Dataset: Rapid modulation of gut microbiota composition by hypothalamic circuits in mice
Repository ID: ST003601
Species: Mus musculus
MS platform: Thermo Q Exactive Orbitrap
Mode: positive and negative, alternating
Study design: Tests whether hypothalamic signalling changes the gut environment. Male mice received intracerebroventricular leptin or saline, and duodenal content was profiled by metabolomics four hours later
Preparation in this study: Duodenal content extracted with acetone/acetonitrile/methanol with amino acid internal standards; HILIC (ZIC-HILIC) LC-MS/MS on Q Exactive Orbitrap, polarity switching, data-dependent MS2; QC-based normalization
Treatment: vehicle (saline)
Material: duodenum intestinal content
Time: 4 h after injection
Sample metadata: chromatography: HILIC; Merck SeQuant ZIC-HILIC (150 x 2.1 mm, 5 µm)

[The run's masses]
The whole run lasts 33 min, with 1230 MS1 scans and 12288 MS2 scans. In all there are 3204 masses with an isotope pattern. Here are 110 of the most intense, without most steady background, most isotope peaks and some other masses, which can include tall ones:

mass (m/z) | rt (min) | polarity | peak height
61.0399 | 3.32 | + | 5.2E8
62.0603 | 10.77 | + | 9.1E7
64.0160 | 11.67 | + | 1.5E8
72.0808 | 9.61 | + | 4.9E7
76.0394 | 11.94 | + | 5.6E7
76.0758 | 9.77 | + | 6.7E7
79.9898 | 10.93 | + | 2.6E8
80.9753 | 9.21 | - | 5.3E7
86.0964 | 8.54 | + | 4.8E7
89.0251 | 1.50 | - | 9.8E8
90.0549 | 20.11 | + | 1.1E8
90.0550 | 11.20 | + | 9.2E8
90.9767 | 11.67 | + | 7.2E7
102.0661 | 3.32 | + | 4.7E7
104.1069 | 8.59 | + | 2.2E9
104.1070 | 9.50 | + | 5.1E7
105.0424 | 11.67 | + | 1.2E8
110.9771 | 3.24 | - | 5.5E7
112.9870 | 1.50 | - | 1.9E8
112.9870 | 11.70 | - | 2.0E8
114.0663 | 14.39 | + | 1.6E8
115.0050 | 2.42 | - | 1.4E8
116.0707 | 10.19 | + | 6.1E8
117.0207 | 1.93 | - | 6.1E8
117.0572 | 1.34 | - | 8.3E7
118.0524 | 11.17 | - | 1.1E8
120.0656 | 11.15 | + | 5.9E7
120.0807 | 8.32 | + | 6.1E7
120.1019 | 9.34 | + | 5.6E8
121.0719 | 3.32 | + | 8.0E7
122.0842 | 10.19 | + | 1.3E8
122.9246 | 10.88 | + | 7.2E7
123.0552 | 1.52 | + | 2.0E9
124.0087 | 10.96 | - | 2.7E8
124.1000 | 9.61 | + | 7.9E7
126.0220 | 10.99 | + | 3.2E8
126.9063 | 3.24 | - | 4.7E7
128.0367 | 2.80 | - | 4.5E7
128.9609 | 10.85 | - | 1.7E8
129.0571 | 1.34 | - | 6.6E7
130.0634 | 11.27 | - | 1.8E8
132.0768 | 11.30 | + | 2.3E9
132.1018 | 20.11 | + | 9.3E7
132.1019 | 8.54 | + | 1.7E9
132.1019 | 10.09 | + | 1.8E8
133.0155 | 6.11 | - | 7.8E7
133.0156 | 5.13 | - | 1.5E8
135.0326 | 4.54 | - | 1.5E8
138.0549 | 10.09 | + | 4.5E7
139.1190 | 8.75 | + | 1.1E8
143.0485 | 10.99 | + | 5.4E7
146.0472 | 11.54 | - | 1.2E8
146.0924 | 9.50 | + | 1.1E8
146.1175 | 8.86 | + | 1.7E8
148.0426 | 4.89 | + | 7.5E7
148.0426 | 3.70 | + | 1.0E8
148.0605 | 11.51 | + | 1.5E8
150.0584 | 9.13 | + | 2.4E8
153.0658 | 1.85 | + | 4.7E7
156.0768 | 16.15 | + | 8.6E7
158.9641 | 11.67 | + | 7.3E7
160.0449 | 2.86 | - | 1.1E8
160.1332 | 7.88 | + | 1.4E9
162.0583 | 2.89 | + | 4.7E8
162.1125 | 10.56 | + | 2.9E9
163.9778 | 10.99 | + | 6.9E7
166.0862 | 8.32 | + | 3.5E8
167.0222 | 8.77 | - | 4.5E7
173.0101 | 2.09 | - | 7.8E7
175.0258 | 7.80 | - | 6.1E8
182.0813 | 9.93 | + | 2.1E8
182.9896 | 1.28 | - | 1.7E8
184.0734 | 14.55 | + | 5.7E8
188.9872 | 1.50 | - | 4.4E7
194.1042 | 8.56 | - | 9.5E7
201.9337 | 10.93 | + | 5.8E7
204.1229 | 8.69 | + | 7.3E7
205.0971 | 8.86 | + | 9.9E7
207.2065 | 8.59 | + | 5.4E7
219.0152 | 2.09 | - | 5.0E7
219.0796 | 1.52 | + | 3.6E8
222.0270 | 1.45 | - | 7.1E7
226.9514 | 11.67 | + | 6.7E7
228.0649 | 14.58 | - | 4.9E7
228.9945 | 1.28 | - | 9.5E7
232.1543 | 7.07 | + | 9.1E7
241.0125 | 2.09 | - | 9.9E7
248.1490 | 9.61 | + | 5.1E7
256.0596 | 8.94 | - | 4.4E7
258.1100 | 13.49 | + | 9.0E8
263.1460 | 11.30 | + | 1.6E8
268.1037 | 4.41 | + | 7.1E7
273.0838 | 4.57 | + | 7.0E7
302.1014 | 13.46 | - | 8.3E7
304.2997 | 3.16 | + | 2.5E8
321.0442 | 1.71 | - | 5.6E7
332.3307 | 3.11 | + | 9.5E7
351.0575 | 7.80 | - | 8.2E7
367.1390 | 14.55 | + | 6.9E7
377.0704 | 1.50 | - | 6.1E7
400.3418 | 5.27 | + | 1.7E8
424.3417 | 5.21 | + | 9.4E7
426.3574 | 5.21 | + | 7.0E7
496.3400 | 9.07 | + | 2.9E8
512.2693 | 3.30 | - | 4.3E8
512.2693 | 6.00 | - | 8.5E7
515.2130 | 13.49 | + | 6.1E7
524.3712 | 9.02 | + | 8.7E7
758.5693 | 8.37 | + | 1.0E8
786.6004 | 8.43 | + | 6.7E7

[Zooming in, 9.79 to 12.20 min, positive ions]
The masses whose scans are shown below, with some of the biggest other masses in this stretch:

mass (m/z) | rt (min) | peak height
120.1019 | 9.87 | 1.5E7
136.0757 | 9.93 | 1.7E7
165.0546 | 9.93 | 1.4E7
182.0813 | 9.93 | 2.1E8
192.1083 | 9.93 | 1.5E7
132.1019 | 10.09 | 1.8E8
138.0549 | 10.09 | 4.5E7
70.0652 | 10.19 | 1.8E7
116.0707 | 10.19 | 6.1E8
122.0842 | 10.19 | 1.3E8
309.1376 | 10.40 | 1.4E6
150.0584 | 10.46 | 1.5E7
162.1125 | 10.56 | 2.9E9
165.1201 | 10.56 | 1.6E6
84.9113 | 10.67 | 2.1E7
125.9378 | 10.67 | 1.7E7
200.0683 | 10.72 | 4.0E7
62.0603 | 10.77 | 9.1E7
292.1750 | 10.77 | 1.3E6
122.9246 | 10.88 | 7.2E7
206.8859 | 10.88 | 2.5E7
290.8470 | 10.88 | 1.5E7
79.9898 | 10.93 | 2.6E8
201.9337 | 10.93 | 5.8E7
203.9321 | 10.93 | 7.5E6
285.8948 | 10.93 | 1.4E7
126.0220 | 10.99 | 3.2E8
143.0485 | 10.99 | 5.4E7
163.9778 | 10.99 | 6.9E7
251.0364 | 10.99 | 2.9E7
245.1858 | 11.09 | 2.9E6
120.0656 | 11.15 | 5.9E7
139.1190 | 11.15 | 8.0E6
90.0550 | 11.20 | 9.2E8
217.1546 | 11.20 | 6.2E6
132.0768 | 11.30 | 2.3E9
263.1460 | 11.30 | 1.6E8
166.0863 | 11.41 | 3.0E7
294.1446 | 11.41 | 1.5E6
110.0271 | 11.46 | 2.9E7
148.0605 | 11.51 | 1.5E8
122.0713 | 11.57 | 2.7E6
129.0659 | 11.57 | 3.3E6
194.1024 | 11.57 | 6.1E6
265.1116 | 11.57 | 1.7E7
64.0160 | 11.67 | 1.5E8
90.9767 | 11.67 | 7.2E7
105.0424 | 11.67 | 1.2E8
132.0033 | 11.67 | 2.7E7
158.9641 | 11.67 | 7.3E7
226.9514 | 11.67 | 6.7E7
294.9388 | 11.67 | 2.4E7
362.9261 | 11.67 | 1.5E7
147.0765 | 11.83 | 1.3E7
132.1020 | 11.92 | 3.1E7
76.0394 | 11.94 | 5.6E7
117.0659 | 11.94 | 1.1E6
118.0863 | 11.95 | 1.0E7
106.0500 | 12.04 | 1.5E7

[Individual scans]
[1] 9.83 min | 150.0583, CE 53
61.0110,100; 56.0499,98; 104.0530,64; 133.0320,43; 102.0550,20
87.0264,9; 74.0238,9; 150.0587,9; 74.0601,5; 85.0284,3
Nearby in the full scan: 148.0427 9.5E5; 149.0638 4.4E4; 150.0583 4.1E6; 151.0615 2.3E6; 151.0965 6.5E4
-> [M+H]+, C5H11NO2S, CSCCC(N)C(=O)O, Methionine [level 2]. (Organic acids and derivatives / Carboxylic acids and derivatives).
Annotated peaks:
56.0499 = C3H6N+ loss of C2H6O2S
61.0110 = C2H5S+ loss of C3H7NO2
74.0238 = C2H4NO2+ loss of C3H8S
74.0601 = C3H8NO+ loss of C2H4OS
85.0284 = C4H5O2+
87.0264 = C4H7S+ loss of CH5NO2
102.0550 = C4H8NO2+ loss of CH4S
104.0530 = C4H10NS+ loss of CH2O2
133.0320 = C5H9O2S+ loss of NH3
150.0587 = C5H12NO2S+ (precursor)

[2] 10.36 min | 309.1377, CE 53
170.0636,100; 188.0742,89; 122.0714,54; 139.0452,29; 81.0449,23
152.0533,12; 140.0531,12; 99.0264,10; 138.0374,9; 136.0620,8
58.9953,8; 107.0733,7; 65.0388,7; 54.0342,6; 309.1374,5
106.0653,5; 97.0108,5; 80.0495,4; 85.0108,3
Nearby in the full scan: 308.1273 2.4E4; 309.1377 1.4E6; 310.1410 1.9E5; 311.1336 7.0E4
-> Tentatively Cc1ncc(C[n+]2c(CCO)sc(CCO)c2C)c(N)n1 (C14H21N4O2S, [M]+). Class: Diazines.
Ranked candidates for C14H21N4O2S [M]+:
Cc1ncc(C[n+]2c(CCO)sc(CCO)c2C)c(N)n1 (59%)
Cc1ncc(C[n+]2c(C(C)O)sc(CCO)c2C)c(N)n1 (6%)
something else (35%)
Annotated peaks:
54.0342 = C3H4N+
58.9953 = C2H3S+
65.0388 = C5H5+
80.0495 = C5H6N+
81.0449 = C4H5N2+
97.0108 = C5H5S+
99.0264 = C5H7S+
106.0653 = C7H8N+
122.0714 = C6H8N3+
138.0374 = C7H8NS+
139.0452 = C7H9NS+•
140.0531 = C7H10NS+
152.0533 = C8H10NS+
170.0636 = C8H12NOS+
188.0742 = C8H14NO2S+
309.1374 = C14H21N4O2S+ (precursor)

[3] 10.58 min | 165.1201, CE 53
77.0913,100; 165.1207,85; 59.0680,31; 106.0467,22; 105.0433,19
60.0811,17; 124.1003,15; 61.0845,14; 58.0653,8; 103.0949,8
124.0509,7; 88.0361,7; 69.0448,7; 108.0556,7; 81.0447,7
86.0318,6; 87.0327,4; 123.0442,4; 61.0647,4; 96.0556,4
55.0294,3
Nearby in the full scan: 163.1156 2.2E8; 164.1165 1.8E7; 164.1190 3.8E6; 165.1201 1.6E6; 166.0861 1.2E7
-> Neutral losses: C3H9N to 106.0467. Formula: undetermined. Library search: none.

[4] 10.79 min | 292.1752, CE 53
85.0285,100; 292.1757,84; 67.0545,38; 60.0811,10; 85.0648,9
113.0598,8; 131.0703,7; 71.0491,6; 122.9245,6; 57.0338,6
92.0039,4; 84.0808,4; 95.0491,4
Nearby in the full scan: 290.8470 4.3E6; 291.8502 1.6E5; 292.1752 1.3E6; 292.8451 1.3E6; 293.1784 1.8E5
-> CAR 6:0;O2, C13H25NO6, [M+H]+; acylcarnitine by its class-specific fragments. Only the carbons, unsaturation and extra oxygens of the chain are known.
Annotated peaks:
57.0338 = C3H5O+
60.0811 = C3H10N+
67.0545 = C5H7+
71.0491 = C4H7O+
85.0285 = C4H5O2+
85.0648 = C5H9O+
113.0598 = C6H9O2+
131.0703 = C6H11O3+
292.1757 = C13H26NO6+ (precursor)

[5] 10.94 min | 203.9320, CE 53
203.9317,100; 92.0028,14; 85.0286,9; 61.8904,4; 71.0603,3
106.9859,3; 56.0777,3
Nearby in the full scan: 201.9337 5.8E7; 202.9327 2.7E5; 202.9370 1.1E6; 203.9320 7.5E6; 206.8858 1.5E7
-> Formula: undetermined. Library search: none.

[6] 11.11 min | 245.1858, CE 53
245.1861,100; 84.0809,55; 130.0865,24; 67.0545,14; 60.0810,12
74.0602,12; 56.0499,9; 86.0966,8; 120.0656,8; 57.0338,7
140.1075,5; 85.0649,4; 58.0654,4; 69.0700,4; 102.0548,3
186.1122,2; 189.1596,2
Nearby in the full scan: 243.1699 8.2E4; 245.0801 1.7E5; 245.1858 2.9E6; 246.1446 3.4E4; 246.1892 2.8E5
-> The ion is C12H25N2O3+.
Annotated peaks:
56.0499 = C3H6N+
57.0338 = C3H5O+
58.0654 = C3H8N+
60.0810 = C3H10N+
67.0545 = C5H7+
69.0700 = C5H9+
74.0602 = C3H8NO+
84.0809 = C5H10N+
85.0649 = C5H9O+
86.0966 = C5H12N+
102.0548 = C4H8NO2+
120.0656 = C4H10NO3+
130.0865 = C6H12NO2+
140.1075 = C8H14NO+
186.1122 = C9H16NO3+ loss of C3H9N
245.1861 = C12H25N2O3+ (precursor)

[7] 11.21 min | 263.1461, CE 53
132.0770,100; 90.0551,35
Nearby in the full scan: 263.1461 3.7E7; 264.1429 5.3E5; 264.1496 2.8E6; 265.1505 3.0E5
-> The ion is C8H19N6O4+. Class: Carboxylic acids and derivatives.
Annotated peaks:
90.0551 = C3H8NO2+
132.0770 = C4H10N3O2+

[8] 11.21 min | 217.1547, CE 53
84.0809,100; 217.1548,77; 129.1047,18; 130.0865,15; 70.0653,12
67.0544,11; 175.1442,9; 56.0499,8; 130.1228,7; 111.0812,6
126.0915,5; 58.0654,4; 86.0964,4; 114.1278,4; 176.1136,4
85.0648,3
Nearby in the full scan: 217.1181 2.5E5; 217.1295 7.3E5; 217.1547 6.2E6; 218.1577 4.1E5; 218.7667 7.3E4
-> C10H21N2O3+; most likely C10H20N2O3 as [M+H]+. No structure assigned. Class: Carboxylic acids and derivatives.
Ranked candidates for C10H20N2O3 [M+H]+:
N2-acetyl,N6,N6-dimethyllysine, CC(=O)NC(CCCCN(C)C)C(=O)O (48%)
something else (52%)
Annotated peaks:
56.0499 = C3H6N+
58.0654 = C3H8N+
67.0544 = C5H7+
70.0653 = C4H8N+
84.0809 = C5H10N+
86.0964 = C5H12N+
111.0812 = C7H11O+
114.1278 = C7H16N+
126.0915 = C7H12NO+ loss of C3H9NO2
130.0865 = C6H12NO2+ loss of C4H9NO
130.1228 = C7H16NO+ loss of C3H5NO2
175.1442 = C8H19N2O2+ loss of C2H2O
217.1548 = C10H21N2O3+ (precursor)

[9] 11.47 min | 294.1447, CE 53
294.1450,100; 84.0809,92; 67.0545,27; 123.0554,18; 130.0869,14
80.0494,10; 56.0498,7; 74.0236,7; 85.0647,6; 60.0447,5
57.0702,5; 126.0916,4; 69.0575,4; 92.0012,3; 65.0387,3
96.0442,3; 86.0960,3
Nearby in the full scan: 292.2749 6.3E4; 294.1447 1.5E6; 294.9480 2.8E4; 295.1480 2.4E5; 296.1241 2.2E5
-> The ion is C14H20N3O4+. Class: Carboxylic acids and derivatives.
Ranked candidates for C14H20N3O4 [M]+:
CC(=O)NC(CCCC[n+]1cccc(C(N)=O)c1)C(=O)O (in silico) (19%)
CC(=O)NC(CCCC[n+]1ccc(C(N)=O)cc1)C(=O)O (in silico) (4%)
something else (77%)
Annotated peaks:
56.0498 = C3H6N+
57.0702 = C4H9+
60.0447 = C2H6NO+
67.0545 = C5H7+
74.0236 = C2H4NO2+
80.0494 = C5H6N+
84.0809 = C5H10N+
85.0647 = C5H9O+
123.0554 = C6H7N2O+
126.0916 = C7H12NO+
130.0869 = C6H12NO2+
294.1450 = C14H20N3O4+ (precursor)

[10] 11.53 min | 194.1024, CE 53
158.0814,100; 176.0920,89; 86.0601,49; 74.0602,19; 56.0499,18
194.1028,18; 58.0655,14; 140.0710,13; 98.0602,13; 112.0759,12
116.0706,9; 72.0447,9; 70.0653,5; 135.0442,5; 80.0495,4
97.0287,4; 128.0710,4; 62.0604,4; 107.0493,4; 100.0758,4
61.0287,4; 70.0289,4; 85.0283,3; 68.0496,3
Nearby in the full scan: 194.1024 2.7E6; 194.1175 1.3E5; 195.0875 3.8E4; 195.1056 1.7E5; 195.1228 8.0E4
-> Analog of Kanosamine (NC(C(O)C=O)C(O)C(O)CO); mass difference +14.0157, +CH2. Likely C7H15NO5, observed as [M+H]+. Suggests one more CH2 (methylated form or homolog). The link is tentative.
Annotated peaks:
56.0499 = C3H6N+
58.0655 = C3H8N+
61.0287 = C2H5O2+
68.0496 = C4H6N+
70.0289 = C3H4NO+
70.0653 = C4H8N+
72.0447 = C3H6NO+
74.0602 = C3H8NO+
80.0495 = C5H6N+
85.0283 = C4H5O2+
86.0601 = C4H8NO+
97.0287 = C5H5O2+
98.0602 = C5H8NO+
100.0758 = C5H10NO+ loss of C2H6O4
112.0759 = C6H10NO+
116.0706 = C5H10NO2+ loss of C2H6O3
128.0710 = C6H10NO2+
140.0710 = C7H10NO2+ loss of 3 H2O
158.0814 = C7H12NO3+ loss of 2 H2O
176.0920 = C7H14NO4+ loss of H2O
194.1028 = C7H16NO5+ (precursor)

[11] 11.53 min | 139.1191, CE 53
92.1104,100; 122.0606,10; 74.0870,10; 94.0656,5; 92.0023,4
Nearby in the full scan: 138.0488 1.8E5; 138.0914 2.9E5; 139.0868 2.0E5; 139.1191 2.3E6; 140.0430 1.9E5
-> Formula: undetermined. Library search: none.

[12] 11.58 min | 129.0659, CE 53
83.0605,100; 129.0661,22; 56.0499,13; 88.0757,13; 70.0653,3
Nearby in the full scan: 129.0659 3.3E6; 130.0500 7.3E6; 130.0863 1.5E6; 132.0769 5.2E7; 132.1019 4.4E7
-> The ion is C5H9N2O2+.
Ranked candidates for C5H8N2O2 [M+H]+:
2-methyl-4,5-dihydro-1H-imidazole-5-carboxylic acid, CC1=NCC(C(=O)O)N1 (9%)
1,2,5,6-tetrahydropyrimidine-6-carboxylic acid, O=C(O)C1CC=NCN1 (5%)
something else (86%)
Annotated peaks:
56.0499 = C3H6N+ loss of C2H3NO2
83.0605 = C4H7N2+ loss of CH2O2
129.0661 = C5H9N2O2+ (precursor)

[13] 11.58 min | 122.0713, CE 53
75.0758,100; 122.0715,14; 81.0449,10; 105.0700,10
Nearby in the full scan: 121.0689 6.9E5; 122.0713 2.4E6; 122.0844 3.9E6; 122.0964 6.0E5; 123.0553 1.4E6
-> Ion formula probably C6H8N3+. This ion alone may not settle the call. Some main peaks are unassigned, so the spectrum may be mixed. The spectrum may be mixed.

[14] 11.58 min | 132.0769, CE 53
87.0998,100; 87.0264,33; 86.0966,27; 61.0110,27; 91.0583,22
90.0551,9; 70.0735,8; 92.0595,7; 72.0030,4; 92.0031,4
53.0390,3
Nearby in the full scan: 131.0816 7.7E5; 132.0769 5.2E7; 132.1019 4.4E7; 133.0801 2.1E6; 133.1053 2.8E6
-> The ion is C4H10N3O2+. This scan alone may not settle the call. Some main peaks are unassigned, so the spectrum may be mixed.

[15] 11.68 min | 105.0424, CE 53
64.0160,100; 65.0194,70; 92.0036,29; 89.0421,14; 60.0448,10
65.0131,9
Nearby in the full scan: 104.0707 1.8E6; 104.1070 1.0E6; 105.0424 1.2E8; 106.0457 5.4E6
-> The ion is C4H6N2Na+. This ion alone may not settle the call. Some main peaks are unassigned, so the spectrum may be mixed.

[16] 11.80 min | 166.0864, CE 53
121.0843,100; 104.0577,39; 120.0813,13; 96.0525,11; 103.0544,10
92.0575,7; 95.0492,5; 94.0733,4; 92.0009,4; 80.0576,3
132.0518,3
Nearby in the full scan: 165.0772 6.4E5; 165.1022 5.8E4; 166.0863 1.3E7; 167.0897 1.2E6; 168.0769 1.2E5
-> The ion is C9H12NO2+. Some main peaks are unassigned, so the spectrum may be mixed.

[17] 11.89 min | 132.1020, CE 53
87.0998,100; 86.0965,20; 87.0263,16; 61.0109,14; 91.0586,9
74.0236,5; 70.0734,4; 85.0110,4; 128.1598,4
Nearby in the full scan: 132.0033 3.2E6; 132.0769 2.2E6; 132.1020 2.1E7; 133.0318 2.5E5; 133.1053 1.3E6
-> C6H14NO2+; most likely C6H13NO2 as [M+H]+. No structure assigned. Some main peaks are unassigned, so the spectrum may be mixed.

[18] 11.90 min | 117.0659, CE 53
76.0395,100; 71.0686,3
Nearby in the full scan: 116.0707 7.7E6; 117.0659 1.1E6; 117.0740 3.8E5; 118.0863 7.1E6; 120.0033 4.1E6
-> The ion is C4H9N2O2+. Class: Carboxylic acids and derivatives.
Annotated peaks:
76.0395 = C2H6NO2+ loss of C2H3N

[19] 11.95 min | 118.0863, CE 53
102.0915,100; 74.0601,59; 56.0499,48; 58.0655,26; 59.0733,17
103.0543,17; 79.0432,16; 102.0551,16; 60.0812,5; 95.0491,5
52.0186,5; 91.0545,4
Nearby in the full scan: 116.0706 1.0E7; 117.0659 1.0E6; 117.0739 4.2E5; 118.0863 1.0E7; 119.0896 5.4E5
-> The ion is C5H12NO2+.
Annotated peaks:
52.0186 = C3H2N+
56.0499 = C3H6N+ loss of C2H6O2
58.0655 = C3H8N+ loss of C2H4O2
60.0812 = C3H10N+ loss of C2H2O2
74.0601 = C3H8NO+ loss of C2H4O
102.0551 = C4H8NO2+ loss of CH4

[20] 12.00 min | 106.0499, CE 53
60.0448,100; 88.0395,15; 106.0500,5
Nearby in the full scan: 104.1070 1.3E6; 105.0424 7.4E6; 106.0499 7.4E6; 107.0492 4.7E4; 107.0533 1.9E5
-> [M+H]+ of C3H7NO3, probably SERINE, NC(CO)C(=O)O.
Ranked candidates for C3H7NO3 [M+H]+:
SERINE, NC(CO)C(=O)O (79%)
something else (21%)
Annotated peaks:
60.0448 = C2H6NO+ loss of CH2O2
88.0395 = C3H6NO2+ loss of H2O
106.0500 = C3H8NO3+ (precursor)

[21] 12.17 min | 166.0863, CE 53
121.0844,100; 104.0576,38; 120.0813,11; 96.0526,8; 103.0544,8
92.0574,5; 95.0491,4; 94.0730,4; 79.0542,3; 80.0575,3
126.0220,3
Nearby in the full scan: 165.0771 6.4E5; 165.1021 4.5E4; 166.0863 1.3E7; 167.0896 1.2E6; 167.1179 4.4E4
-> The ion is C9H12NO2+. Some main peaks are unassigned, so the spectrum may be mixed.

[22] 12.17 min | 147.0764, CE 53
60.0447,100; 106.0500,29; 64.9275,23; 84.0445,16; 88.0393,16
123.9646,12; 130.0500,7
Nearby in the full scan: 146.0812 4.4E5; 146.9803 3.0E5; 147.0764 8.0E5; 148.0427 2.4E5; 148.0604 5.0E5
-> The ion is C5H11N2O3+. Class: Carboxylic acids and derivatives.
Annotated peaks:
60.0447 = C2H6NO+ loss of C3H5NO2
84.0445 = C4H6NO+ loss of CH5NO2
88.0393 = C3H6NO2+ loss of C2H5NO
106.0500 = C3H8NO3+ loss of C2H3N
130.0500 = C5H8NO3+ loss of NH3

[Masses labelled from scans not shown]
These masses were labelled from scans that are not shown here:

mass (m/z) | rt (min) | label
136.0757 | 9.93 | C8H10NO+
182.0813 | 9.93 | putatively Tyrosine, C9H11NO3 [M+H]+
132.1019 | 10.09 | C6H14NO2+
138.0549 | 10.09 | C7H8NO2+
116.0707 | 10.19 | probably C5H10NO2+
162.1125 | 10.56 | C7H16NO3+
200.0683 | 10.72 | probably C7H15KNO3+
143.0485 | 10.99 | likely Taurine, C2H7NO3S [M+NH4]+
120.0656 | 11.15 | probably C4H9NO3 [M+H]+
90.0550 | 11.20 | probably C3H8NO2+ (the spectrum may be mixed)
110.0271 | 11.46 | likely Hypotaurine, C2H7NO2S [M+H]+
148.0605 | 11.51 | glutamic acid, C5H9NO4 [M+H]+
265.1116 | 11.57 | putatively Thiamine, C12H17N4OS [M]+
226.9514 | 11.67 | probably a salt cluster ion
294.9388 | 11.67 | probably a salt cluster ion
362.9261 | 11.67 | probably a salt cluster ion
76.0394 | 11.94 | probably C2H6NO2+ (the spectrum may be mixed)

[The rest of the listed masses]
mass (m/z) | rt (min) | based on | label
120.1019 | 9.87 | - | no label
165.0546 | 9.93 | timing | probably [M+H-NH3]+ of the molecule that gives 182.0813 (putatively Tyrosine)
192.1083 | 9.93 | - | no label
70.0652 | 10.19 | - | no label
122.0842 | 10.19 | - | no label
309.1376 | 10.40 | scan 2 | tentatively Cc1ncc(C[n+]2c(CCO)sc(CCO)c2C)c(N)n1, C14H21N4O2S [M]+
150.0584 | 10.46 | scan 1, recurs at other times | putatively Methionine, C5H11NO2S [M+H]+ (perhaps background, or a peak's tail)
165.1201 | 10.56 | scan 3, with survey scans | probably an isotope peak of 162.1125
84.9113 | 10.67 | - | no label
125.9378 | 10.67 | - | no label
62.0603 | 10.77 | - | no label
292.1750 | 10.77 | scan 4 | CAR 6:0;O2, C13H25NO6 [M+H]+
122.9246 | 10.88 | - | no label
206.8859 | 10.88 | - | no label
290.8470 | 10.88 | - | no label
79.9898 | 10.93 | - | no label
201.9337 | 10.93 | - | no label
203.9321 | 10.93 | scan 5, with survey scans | probably an isotope peak of 201.9337
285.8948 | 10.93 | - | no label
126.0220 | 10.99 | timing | probably [M+H]+ of the molecule that gives 143.0485 (likely Taurine)
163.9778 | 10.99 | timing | probably [M+K]+ of the molecule that gives 143.0485 (likely Taurine)
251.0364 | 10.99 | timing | probably [2M+H]+ of the molecule that gives 143.0485 (likely Taurine)
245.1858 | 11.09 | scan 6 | C12H25N2O3+
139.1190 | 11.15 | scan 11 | no label
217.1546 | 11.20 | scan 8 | probably C10H20N2O3 [M+H]+
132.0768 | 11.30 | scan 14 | probably C4H10N3O2+ (the spectrum may be mixed)
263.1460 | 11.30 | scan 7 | C8H19N6O4+
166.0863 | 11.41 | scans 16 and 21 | probably C9H12NO2+ (the spectrum may be mixed)
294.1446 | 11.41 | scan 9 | C14H20N3O4+
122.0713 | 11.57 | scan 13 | tentatively C6H8N3+ (the spectrum may be mixed)
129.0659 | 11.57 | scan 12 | C5H9N2O2+
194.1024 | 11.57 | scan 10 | probably C7H15NO5 [M+H]+
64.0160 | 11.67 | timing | probably an in-source fragment of the molecule that gives 105.0424 (C4H6N2Na+)
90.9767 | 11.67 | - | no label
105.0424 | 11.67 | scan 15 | probably C4H6N2Na+ (the spectrum may be mixed)
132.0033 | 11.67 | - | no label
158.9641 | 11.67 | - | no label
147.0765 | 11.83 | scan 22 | C5H11N2O3+
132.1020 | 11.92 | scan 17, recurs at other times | probably C6H13NO2 [M+H]+ (the spectrum may be mixed) (perhaps background, or a peak's tail)
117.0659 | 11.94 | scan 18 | C4H9N2O2+
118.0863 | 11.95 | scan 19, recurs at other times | C5H12NO2+ (perhaps background, or a peak's tail)
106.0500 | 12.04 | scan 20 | likely SERINE, C3H7NO3 [M+H]+

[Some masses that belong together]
- At 9.93 min, 2 masses probably come from one molecule, putatively Tyrosine (C9H11NO3): 182.0813 [M+H]+ and 165.0546 [M+H-NH3]+.
- At 10.99 min, 4 masses probably come from one molecule, likely Taurine (C2H7NO3S): 143.0485 [M+NH4]+, 126.0220 [M+H]+, 163.9778 [M+K]+ and 251.0364 [2M+H]+.